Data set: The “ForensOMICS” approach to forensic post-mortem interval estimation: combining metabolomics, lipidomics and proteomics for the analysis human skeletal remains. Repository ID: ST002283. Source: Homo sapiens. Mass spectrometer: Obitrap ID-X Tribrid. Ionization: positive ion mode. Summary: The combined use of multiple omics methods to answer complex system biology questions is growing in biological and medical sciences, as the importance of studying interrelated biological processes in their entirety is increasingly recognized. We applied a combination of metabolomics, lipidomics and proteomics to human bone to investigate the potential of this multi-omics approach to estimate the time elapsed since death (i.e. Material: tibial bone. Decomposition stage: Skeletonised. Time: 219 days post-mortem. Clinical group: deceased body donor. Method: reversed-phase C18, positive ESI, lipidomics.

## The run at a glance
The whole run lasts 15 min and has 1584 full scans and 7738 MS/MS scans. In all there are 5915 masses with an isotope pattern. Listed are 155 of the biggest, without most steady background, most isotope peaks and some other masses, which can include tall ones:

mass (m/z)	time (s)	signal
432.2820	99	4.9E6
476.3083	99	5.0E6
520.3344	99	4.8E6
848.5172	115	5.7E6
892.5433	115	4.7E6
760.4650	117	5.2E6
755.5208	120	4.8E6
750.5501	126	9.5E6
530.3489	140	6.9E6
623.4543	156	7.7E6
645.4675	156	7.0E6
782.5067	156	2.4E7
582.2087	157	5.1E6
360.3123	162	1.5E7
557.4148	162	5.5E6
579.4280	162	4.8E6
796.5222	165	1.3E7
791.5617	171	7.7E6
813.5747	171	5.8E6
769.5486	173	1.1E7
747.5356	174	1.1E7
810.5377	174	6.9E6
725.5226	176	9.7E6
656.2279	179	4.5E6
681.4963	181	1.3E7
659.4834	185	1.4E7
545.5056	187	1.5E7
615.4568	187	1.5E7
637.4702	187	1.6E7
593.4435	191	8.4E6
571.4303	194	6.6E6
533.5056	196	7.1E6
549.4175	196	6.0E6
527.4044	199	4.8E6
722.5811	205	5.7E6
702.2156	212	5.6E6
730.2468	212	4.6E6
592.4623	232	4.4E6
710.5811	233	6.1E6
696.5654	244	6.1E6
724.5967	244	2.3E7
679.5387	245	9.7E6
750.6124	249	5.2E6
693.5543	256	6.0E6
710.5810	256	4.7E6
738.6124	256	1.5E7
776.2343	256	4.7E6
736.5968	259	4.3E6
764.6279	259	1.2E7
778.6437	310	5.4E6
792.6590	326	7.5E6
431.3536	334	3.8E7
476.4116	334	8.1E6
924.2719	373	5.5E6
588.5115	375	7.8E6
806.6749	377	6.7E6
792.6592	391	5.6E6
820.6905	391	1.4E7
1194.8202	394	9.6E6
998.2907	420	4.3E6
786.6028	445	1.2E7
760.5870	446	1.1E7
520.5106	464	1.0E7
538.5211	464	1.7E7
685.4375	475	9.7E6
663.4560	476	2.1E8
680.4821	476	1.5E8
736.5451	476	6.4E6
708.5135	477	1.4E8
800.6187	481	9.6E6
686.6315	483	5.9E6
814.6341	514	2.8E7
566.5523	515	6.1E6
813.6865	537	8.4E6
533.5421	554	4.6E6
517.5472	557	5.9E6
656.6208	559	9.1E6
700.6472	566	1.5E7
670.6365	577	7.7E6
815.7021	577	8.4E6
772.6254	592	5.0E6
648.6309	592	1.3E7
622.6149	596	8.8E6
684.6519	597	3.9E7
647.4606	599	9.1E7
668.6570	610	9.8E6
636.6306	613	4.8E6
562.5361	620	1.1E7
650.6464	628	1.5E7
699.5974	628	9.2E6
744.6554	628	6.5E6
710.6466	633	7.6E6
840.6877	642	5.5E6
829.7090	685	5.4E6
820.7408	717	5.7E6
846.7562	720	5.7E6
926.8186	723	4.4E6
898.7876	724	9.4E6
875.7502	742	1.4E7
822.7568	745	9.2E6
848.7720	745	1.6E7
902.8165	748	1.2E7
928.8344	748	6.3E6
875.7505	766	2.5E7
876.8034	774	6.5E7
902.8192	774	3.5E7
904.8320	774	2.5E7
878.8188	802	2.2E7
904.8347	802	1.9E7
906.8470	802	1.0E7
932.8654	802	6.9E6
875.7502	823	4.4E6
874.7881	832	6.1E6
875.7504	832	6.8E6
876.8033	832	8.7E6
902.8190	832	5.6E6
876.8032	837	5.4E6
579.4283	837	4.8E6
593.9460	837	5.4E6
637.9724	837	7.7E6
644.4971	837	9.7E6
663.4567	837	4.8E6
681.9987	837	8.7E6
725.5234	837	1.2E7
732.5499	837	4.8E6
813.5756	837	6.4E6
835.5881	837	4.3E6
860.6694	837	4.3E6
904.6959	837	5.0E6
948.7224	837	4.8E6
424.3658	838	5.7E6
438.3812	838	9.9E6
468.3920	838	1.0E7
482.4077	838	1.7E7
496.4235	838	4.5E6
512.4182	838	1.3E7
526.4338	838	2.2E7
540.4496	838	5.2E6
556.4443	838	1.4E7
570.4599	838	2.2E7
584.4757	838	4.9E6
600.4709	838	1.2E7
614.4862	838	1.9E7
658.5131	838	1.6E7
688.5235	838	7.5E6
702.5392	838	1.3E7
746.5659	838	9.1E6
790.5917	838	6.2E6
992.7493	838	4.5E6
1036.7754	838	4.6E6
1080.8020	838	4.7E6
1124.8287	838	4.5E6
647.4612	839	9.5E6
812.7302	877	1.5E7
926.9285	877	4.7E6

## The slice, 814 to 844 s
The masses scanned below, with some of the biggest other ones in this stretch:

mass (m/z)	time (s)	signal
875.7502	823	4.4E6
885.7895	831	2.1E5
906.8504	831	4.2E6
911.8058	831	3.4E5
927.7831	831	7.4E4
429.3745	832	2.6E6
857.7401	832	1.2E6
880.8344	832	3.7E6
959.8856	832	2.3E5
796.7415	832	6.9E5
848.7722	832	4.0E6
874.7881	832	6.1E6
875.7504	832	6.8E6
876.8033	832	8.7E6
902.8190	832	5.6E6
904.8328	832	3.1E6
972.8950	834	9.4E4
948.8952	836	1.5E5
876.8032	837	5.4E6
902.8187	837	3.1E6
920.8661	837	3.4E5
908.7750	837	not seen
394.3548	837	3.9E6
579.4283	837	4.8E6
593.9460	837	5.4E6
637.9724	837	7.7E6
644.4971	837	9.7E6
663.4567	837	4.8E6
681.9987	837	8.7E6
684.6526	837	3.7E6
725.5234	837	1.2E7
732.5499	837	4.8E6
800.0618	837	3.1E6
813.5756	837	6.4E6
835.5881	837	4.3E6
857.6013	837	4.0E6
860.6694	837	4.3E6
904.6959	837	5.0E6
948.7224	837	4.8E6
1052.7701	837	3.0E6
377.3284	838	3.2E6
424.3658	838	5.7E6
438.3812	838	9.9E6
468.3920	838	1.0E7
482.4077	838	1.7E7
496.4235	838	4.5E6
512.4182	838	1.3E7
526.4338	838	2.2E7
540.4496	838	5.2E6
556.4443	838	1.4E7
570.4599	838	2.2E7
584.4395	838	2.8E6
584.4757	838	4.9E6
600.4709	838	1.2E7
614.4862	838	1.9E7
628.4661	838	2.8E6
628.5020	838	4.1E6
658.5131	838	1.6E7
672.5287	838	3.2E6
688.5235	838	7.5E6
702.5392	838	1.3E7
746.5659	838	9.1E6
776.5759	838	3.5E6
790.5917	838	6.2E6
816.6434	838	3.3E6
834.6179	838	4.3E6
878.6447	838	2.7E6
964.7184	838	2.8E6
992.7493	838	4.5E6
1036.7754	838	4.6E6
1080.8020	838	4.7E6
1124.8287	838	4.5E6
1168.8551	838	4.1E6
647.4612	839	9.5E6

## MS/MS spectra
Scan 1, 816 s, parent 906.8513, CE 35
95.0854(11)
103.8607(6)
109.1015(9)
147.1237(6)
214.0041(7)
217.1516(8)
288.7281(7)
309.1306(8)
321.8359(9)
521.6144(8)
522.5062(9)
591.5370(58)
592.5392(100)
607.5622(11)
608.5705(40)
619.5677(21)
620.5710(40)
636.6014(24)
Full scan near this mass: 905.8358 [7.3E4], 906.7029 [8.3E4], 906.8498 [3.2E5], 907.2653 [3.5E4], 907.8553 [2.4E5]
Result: Composition C57H112NO6+; not identified further.

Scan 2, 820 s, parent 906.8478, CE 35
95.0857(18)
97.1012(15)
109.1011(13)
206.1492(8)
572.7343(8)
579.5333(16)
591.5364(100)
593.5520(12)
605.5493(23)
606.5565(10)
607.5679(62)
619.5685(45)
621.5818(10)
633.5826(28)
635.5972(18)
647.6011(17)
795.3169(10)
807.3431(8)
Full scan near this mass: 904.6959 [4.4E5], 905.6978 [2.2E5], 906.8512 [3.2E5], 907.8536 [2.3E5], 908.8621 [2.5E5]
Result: [M+NH4]+ of TG 54:1, C57H108O6 (rule-based lipid annotation). Sum composition; the individual chains are not resolved.
Peak formulas, by exact mass:
m/z 95.0857 C7H11+
m/z 97.1012 C7H13+
m/z 109.1011 C8H13+
m/z 579.5333 C37H71O4+
m/z 591.5364 C38H71O4+
m/z 593.5520 C38H73O4+
m/z 605.5493 C39H73O4+
m/z 607.5679 C39H75O4+
m/z 619.5685 C40H75O4+
m/z 621.5818 C40H77O4+
m/z 633.5826 C41H77O4+
m/z 635.5972 C41H79O4+

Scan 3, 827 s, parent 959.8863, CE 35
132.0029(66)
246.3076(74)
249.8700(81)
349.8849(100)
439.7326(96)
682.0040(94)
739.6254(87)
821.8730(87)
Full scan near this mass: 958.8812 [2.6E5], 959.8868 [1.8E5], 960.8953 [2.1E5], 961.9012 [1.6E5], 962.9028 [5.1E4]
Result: Composition C61H116NO6+; not identified further. What was isolated is the M+1 isotope of that ion.

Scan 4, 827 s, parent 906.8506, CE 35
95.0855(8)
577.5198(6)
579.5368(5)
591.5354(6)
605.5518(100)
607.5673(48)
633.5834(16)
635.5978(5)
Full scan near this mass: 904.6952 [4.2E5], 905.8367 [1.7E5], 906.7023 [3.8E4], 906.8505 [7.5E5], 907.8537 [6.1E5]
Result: triacylglycerol; TG 54:1; C57H108O6; [M+NH4]+. Sum composition; the individual chains are not resolved.
Peak formulas, by exact mass:
m/z 95.0855 C7H11+
m/z 577.5198 C37H69O4+
m/z 579.5368 C37H71O4+
m/z 591.5354 C38H71O4+
m/z 605.5518 C39H73O4+
m/z 607.5673 C39H75O4+
m/z 633.5834 C41H77O4+
m/z 635.5978 C41H79O4+

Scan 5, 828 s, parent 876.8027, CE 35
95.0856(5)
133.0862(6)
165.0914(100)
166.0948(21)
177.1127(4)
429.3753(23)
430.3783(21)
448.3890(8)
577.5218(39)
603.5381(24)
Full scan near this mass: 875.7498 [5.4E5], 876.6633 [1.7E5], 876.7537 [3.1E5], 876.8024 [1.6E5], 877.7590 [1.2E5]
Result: C55H106NO6+; most likely C55H102O6 as [M+NH4]+. No structure assigned.
Peak formulas, by exact mass:
m/z 95.0856 C7H11+
m/z 165.0914 C10H13O2+
m/z 577.5218 C37H69O4+

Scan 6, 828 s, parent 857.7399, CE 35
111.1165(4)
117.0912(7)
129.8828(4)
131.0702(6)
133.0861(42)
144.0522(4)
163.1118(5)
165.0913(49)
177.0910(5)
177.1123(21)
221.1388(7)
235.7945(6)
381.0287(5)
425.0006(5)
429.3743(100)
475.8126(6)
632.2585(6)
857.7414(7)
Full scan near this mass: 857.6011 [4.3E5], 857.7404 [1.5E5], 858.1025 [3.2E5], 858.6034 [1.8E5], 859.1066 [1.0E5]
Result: Composition C58H97O4+; not identified further. Another ion of the same compound would help confirm this.
Peak formulas, by exact mass:
m/z 111.1165 C8H15+
m/z 117.0912 C6H13O2+
m/z 131.0702 C6H11O3+
m/z 163.1118 C11H15O+
m/z 165.0913 C10H13O2+
m/z 177.0910 C11H13O2+
m/z 429.3743 C29H49O2+
m/z 857.7414 C58H97O4+ precursor

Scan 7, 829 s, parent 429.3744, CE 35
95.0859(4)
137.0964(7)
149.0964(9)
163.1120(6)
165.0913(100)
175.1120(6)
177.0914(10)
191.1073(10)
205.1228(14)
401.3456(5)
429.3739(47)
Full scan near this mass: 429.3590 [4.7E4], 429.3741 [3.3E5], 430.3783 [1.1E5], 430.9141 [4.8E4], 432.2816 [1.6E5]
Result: Composition C29H49O2+; not identified further. Class: Prenol lipids. Possibly formed in the source.
Peak formulas, by exact mass:
m/z 95.0859 C7H11+
m/z 137.0964 C9H13O+
m/z 149.0964 C10H13O+
m/z 163.1120 C11H15O+
m/z 165.0913 C10H13O2+
m/z 175.1120 C12H15O+
m/z 177.0914 C11H13O2+
m/z 191.1073 C12H15O2+
m/z 205.1228 C13H17O2+
m/z 429.3739 C29H49O2+ precursor

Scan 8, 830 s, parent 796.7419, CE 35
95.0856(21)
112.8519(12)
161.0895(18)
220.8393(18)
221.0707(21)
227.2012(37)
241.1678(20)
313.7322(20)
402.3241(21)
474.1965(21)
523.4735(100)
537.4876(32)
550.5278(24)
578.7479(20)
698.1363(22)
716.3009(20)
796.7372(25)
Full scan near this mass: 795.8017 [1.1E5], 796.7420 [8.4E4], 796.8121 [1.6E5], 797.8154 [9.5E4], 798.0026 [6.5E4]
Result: Best ion formula, uncertain: C49H98NO6+. The spectrum may be mixed.

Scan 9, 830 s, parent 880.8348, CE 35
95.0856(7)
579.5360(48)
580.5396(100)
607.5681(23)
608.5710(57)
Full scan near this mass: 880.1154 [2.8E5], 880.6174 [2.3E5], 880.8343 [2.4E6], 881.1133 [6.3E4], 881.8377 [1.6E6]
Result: Lipid: TG 52:0 (C55H106O6, [M+NH4]+).
Peak formulas, by exact mass:
m/z 95.0856 C7H11+
m/z 579.5360 C37H71O4+
m/z 607.5681 C39H75O4+

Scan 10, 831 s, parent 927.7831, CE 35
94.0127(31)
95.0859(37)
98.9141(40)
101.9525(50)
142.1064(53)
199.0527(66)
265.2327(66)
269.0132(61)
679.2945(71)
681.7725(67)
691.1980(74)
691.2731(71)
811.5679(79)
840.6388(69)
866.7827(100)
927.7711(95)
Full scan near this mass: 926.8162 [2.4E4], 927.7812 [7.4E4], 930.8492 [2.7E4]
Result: Composition C57H108KO6+; not identified further. Another ion of the same compound would help confirm this. Some main peaks are unassigned, so the spectrum may be mixed.

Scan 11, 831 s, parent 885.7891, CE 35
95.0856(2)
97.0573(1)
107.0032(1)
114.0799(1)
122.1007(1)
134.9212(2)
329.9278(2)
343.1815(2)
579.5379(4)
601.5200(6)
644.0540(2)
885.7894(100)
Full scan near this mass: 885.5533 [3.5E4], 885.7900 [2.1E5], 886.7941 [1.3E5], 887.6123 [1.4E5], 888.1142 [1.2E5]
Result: Comes out with scan 9, and together they fit one molecule, C55H106O6, as [M+NH4]+ there and [M+Na]+ here. So this ion is probably C55H106NaO6+.

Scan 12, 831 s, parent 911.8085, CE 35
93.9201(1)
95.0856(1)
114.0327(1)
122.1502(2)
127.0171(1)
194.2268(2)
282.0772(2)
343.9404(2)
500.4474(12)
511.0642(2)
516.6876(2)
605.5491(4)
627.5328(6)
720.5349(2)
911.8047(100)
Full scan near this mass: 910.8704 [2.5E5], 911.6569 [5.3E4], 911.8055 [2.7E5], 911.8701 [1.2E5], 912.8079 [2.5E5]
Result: Elutes with scan 2, and the two masses fit one molecule, C57H108O6, as [M+NH4]+ there and [M+Na]+ here. From this scan alone: Best ion formula, uncertain: C59H107O6+. This scan alone may not settle the call.

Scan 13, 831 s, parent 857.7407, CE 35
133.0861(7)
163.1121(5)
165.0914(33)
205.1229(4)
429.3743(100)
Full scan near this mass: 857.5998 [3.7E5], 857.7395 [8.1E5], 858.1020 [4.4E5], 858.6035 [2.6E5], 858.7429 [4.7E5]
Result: Composition C58H97O4+; not identified further. Class: Prenol lipids. Another ion of the same compound would help confirm this.
Peak formulas, by exact mass:
m/z 163.1121 C11H15O+
m/z 165.0914 C10H13O2+
m/z 205.1229 C13H17O2+
m/z 429.3743 C29H49O2+

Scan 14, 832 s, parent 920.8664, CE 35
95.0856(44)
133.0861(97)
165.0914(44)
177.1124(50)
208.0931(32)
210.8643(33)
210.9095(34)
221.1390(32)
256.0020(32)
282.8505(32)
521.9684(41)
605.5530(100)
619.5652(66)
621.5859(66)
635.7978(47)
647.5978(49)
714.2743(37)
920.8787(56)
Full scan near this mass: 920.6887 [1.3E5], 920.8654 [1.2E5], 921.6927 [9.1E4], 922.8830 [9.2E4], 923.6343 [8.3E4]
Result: Composition C58H114NO6+; not identified further.
Peak formulas, by exact mass:
m/z 95.0856 C7H11+
m/z 165.0914 C10H13O2+
m/z 605.5530 C39H73O4+
m/z 619.5652 C40H75O4+
m/z 647.5978 C42H79O4+

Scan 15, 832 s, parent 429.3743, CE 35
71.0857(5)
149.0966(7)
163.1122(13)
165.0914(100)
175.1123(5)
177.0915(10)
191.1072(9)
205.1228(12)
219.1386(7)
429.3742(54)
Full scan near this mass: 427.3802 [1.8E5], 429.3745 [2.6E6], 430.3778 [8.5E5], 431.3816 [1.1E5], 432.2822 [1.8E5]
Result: Composition C29H49O2+; not identified further.
Peak formulas, by exact mass:
m/z 71.0857 C5H11+
m/z 149.0966 C10H13O+
m/z 163.1122 C11H15O+
m/z 165.0914 C10H13O2+
m/z 175.1123 C12H15O+
m/z 177.0915 C11H13O2+
m/z 191.1072 C12H15O2+
m/z 205.1228 C13H17O2+
m/z 219.1386 C14H19O2+
m/z 429.3742 C29H49O2+ precursor

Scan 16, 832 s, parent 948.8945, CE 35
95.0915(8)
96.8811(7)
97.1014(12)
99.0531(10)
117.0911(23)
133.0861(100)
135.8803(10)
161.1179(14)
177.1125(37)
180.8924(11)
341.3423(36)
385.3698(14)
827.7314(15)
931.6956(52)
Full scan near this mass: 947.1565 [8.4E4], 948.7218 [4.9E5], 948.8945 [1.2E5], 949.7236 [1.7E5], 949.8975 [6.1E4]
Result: Best ion formula, uncertain: C60H118NO6+. This scan alone may not settle the call. The spectrum may be mixed.
Peak formulas, by exact mass:
m/z 97.1014 C7H13+
m/z 117.0911 C6H13O2+
m/z 161.1179 C8H17O3+
m/z 341.3423 C22H45O2+
m/z 385.3698 C27H47N+•

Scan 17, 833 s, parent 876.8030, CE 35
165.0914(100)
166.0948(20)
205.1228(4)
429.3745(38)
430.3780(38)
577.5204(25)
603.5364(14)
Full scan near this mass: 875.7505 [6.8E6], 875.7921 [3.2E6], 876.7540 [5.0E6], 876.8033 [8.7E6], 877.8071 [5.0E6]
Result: [M+NH4]+ of TG 52:2, C55H102O6 (rule-based lipid annotation).
Peak formulas, by exact mass:
m/z 165.0914 C10H13O2+
m/z 205.1228 C13H17O2+
m/z 429.3745 C29H49O2+
m/z 577.5204 C37H69O4+
m/z 603.5364 C39H71O4+

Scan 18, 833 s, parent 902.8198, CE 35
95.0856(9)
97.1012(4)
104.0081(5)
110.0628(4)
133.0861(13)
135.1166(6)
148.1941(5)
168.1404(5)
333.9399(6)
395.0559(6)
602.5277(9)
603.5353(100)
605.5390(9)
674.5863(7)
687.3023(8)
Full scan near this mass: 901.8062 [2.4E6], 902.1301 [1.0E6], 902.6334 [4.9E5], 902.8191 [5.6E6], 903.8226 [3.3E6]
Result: [M+NH4]+ of TG 54:3, C57H104O6 (rule-based lipid annotation).
Peak formulas, by exact mass:
m/z 95.0856 C7H11+
m/z 97.1012 C7H13+
m/z 135.1166 C10H15+
m/z 603.5353 C39H71O4+

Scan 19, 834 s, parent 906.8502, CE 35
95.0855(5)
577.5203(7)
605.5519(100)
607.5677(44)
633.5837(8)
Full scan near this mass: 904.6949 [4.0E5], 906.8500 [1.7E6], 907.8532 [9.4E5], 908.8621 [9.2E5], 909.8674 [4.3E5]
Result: triacylglycerol; TG 54:1; C57H108O6; [M+NH4]+.
Peak formulas, by exact mass:
m/z 95.0855 C7H11+
m/z 577.5203 C37H69O4+
m/z 605.5519 C39H73O4+
m/z 607.5677 C39H75O4+
m/z 633.5837 C41H77O4+

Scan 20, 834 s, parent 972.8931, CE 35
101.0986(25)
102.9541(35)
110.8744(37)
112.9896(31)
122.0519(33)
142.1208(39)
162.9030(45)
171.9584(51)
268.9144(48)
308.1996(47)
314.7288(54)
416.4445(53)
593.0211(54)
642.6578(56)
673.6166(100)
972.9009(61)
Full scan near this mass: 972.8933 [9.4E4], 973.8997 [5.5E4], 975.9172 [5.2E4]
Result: Composition C62H118NO6+; not identified further. This scan alone may not settle the call. Some main peaks are unassigned, so the spectrum may be mixed.

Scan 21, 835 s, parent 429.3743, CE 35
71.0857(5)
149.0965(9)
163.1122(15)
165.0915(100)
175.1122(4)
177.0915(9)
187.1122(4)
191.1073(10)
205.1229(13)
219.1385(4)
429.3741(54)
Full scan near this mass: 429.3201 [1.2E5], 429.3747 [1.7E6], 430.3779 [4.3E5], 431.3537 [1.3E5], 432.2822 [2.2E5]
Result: Composition C29H49O2+; not identified further.
Peak formulas, by exact mass:
m/z 71.0857 C5H11+
m/z 149.0965 C10H13O+
m/z 163.1122 C11H15O+
m/z 165.0915 C10H13O2+
m/z 175.1122 C12H15O+
m/z 177.0915 C11H13O2+
m/z 187.1122 C13H15O+
m/z 191.1073 C12H15O2+
m/z 205.1229 C13H17O2+
m/z 219.1385 C14H19O2+
m/z 429.3741 C29H49O2+ precursor

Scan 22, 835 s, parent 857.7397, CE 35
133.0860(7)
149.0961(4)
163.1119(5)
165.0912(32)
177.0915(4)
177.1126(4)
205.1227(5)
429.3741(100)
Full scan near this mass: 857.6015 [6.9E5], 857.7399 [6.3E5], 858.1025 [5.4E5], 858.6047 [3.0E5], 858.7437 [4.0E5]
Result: Composition C58H97O4+; not identified further. Another ion of the same compound would help confirm this.
Peak formulas, by exact mass:
m/z 149.0961 C10H13O+
m/z 163.1119 C11H15O+
m/z 165.0912 C10H13O2+
m/z 177.0915 C11H13O2+
m/z 205.1227 C13H17O2+
m/z 429.3741 C29H49O2+

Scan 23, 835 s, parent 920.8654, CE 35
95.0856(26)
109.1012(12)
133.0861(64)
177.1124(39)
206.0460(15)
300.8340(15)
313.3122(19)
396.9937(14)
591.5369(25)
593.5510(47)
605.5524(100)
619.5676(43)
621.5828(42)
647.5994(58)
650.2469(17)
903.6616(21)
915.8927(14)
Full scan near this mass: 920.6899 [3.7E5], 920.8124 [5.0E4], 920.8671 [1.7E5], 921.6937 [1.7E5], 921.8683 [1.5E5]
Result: C58H114NO6+; most likely C58H110O6 as [M+NH4]+. No structure assigned. Class: Glycerolipids.
Peak formulas, by exact mass:
m/z 95.0856 C7H11+
m/z 109.1012 C8H13+
m/z 591.5369 C38H71O4+
m/z 593.5510 C38H73O4+
m/z 605.5524 C39H73O4+
m/z 619.5676 C40H75O4+
m/z 621.5828 C40H77O4+
m/z 647.5994 C42H79O4+

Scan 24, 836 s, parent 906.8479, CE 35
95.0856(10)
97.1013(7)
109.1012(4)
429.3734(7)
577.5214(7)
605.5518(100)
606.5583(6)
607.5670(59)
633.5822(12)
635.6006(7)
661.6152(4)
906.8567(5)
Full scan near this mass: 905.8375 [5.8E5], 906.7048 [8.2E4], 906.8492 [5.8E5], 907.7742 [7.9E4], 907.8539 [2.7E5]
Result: Level 3: TG 54:1 | C57H108O6 | [M+NH4]+. Sum composition; the individual chains are not resolved.
Peak formulas, by exact mass:
m/z 95.0856 C7H11+
m/z 97.1013 C7H13+
m/z 109.1012 C8H13+
m/z 429.3734 C29H49O2+
m/z 577.5214 C37H69O4+
m/z 605.5518 C39H73O4+
m/z 607.5670 C39H75O4+
m/z 633.5822 C41H77O4+
m/z 661.6152 C43H81O4+
m/z 906.8567 C57H112NO6+ precursor

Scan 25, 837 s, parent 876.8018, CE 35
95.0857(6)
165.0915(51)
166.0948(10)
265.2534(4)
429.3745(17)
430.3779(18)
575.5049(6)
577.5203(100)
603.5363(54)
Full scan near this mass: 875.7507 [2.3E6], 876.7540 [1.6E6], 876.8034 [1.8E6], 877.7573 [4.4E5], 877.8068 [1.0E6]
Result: C55H106NO6+; most likely C55H102O6 as [M+NH4]+. No structure assigned.
Peak formulas, by exact mass:
m/z 95.0857 C7H11+
m/z 165.0915 C10H13O2+
m/z 265.2534 C18H33O+
m/z 429.3745 C29H49O2+
m/z 575.5049 C37H67O4+
m/z 577.5203 C37H69O4+
m/z 603.5363 C39H71O4+

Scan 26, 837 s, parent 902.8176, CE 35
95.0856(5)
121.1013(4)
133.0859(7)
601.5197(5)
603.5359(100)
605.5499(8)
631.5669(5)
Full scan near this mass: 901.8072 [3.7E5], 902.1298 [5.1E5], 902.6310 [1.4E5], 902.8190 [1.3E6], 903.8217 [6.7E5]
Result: Level 3: TG 54:3 | C57H104O6 | [M+NH4]+. Sum composition; the individual chains are not resolved.
Peak formulas, by exact mass:
m/z 95.0856 C7H11+
m/z 121.1013 C9H13+
m/z 601.5197 C39H69O4+
m/z 603.5359 C39H71O4+
m/z 605.5499 C39H73O4+
m/z 631.5669 C41H75O4+

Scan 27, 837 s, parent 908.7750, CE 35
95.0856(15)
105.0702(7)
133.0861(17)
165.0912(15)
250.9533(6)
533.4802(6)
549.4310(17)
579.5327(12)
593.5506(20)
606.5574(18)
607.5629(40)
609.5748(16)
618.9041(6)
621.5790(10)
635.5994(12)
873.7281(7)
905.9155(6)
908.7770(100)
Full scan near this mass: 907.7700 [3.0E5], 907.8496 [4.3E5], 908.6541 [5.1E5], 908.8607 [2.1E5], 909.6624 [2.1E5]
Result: By mass alone: 105.0702 C8H9+, 95.0856 C7H11+.

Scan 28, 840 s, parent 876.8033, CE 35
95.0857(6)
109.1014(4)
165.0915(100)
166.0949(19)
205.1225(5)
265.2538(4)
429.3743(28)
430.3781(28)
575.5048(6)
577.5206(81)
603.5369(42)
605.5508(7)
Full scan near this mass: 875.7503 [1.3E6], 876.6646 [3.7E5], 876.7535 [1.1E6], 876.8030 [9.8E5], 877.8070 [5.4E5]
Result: C55H106NO6+; most likely C55H102O6 as [M+NH4]+. No structure assigned.
Peak formulas, by exact mass:
m/z 95.0857 C7H11+
m/z 109.1014 C8H13+
m/z 165.0915 C10H13O2+
m/z 205.1225 C13H17O2+
m/z 265.2538 C18H33O+
m/z 429.3743 C29H49O2+
m/z 575.5048 C37H67O4+
m/z 577.5206 C37H69O4+
m/z 603.5369 C39H71O4+
m/z 605.5508 C39H73O4+

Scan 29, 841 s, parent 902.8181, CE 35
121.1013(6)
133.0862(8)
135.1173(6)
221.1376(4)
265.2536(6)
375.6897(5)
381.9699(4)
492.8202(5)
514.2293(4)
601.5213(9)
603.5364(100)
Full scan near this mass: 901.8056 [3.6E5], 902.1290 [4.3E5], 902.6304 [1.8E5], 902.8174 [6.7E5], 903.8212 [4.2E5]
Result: triacylglycerol; TG 54:3; C57H104O6; [M+NH4]+. Sum composition; the individual chains are not resolved.
Peak formulas, by exact mass:
m/z 121.1013 C9H13+
m/z 135.1173 C10H15+
m/z 265.2536 C18H33O+
m/z 601.5213 C39H69O4+
m/z 603.5364 C39H71O4+

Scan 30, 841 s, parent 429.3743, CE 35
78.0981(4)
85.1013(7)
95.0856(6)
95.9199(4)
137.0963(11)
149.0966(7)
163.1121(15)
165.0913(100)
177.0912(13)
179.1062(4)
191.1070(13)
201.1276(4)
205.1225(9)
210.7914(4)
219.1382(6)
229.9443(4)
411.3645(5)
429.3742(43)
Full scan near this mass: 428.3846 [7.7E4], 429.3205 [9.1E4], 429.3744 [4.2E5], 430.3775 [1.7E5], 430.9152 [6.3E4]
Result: Best ion formula, uncertain: C29H49O2+. Possibly formed in the source.
Peak formulas, by exact mass:
m/z 85.1013 C6H13+
m/z 95.0856 C7H11+
m/z 137.0963 C9H13O+
m/z 149.0966 C10H13O+
m/z 163.1121 C11H15O+
m/z 165.0913 C10H13O2+
m/z 177.0912 C11H13O2+
m/z 179.1062 C11H15O2+
m/z 191.1070 C12H15O2+
m/z 201.1276 C14H17O+
m/z 205.1225 C13H17O2+
m/z 219.1382 C14H19O2+
m/z 429.3742 C29H49O2+ precursor

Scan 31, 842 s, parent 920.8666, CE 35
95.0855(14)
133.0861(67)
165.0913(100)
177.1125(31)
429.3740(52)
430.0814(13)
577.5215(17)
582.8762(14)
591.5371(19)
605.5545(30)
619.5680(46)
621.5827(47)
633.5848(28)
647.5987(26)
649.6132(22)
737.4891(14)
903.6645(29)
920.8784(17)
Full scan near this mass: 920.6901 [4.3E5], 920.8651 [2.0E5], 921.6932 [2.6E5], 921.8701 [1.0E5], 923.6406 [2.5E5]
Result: Best ion formula, uncertain: C58H114NO6+.
Peak formulas, by exact mass:
m/z 95.0855 C7H11+
m/z 165.0913 C10H13O2+
m/z 429.3740 C29H49O2+
m/z 577.5215 C37H69O4+
m/z 591.5371 C38H71O4+
m/z 619.5680 C40H75O4+
m/z 621.5827 C40H77O4+
m/z 647.5987 C42H79O4+
m/z 649.6132 C42H81O4+

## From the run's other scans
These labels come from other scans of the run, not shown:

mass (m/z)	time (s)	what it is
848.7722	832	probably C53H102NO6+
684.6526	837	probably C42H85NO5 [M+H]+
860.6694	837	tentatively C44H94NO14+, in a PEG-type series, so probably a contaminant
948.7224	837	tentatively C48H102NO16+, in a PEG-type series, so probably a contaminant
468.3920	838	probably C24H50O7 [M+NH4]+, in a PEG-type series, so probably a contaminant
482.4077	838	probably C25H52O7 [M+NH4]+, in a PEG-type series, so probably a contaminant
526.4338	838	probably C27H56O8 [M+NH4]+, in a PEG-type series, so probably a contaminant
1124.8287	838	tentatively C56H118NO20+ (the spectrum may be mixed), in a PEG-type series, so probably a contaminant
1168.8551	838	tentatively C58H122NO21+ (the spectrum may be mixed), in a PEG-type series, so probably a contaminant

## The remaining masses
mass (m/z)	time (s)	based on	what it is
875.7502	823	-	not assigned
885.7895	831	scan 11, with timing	probably [M+Na]+ of the molecule that gives 880.8344 (TG 52:0)
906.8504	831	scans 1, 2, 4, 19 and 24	TG 54:1, C57H108O6 [M+NH4]+
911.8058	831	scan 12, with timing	tentatively C59H107O6+, though it may just be [M+Na]+ of the molecule that gives 906.8504 (TG 54:1)
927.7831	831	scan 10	probably C57H108KO6+ (the spectrum may be mixed)
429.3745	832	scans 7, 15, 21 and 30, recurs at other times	C29H49O2+ (perhaps background, or a peak's tail)
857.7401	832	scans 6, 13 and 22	probably C58H97O4+
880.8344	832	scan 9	TG 52:0, C55H106O6 [M+NH4]+
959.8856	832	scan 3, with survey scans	probably an isotope peak of 958.8818
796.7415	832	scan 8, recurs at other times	tentatively C49H98NO6+ (the spectrum may be mixed) (perhaps background, or a peak's tail)
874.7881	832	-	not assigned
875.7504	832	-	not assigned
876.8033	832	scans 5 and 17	TG 52:2, C55H102O6 [M+NH4]+
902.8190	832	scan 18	TG 54:3, C57H104O6 [M+NH4]+
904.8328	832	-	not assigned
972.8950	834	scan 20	probably C62H118NO6+ (the spectrum may be mixed)
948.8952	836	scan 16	tentatively C60H118NO6+ (the spectrum may be mixed)
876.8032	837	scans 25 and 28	probably C55H102O6 [M+NH4]+
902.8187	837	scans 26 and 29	TG 54:3, C57H104O6 [M+NH4]+
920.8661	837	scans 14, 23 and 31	probably C58H110O6 [M+NH4]+
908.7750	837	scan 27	not assigned
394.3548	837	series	probably an ethoxylated polymer, one of a series with steps of C2H4O
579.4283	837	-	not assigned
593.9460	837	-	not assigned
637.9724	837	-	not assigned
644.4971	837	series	probably an ethoxylated polymer, one of a series with steps of C2H4O
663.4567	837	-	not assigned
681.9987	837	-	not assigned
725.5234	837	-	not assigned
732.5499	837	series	probably an ethoxylated polymer, one of a series with steps of C2H4O
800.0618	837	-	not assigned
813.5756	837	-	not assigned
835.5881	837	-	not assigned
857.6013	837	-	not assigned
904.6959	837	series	probably an ethoxylated polymer, one of a series with steps of C2H4O
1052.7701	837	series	probably an ethoxylated polymer, one of a series with steps of C2H4O
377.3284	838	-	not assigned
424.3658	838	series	probably an ethoxylated polymer, one of a series with steps of C2H4O
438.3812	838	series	probably an ethoxylated polymer, one of a series with steps of C2H4O
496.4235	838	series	probably an ethoxylated polymer, one of a series with steps of C2H4O
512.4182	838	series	probably an ethoxylated polymer, one of a series with steps of C2H4O
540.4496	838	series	probably an ethoxylated polymer, one of a series with steps of C2H4O
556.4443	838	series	probably an ethoxylated polymer, one of a series with steps of C2H4O
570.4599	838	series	probably an ethoxylated polymer, one of a series with steps of C2H4O
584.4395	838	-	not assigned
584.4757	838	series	probably an ethoxylated polymer, one of a series with steps of C2H4O
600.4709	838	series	probably an ethoxylated polymer, one of a series with steps of C2H4O
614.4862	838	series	probably an ethoxylated polymer, one of a series with steps of C2H4O
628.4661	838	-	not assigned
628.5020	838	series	probably an ethoxylated polymer, one of a series with steps of C2H4O
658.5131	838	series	probably an ethoxylated polymer, one of a series with steps of C2H4O
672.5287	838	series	probably an ethoxylated polymer, one of a series with steps of C2H4O
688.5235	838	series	probably an ethoxylated polymer, one of a series with steps of C2H4O
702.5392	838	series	probably an ethoxylated polymer, one of a series with steps of C2H4O
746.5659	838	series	probably an ethoxylated polymer, one of a series with steps of C2H4O
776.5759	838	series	probably an ethoxylated polymer, one of a series with steps of C2H4O
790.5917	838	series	probably an ethoxylated polymer, one of a series with steps of C2H4O
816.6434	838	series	probably an ethoxylated polymer, one of a series with steps of C2H4O
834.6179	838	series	probably an ethoxylated polymer, one of a series with steps of C2H4O
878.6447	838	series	probably an ethoxylated polymer, one of a series with steps of C2H4O
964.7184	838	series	probably an ethoxylated polymer, one of a series with steps of C2H4O
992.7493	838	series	probably an ethoxylated polymer, one of a series with steps of C2H4O
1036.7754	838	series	probably an ethoxylated polymer, one of a series with steps of C2H4O
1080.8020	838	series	probably an ethoxylated polymer, one of a series with steps of C2H4O
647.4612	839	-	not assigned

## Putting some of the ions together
- At 832 s, 2 masses probably come from one molecule, TG 52:0 (C55H106O6): 880.8344 [M+NH4]+ and 885.7895 [M+Na]+.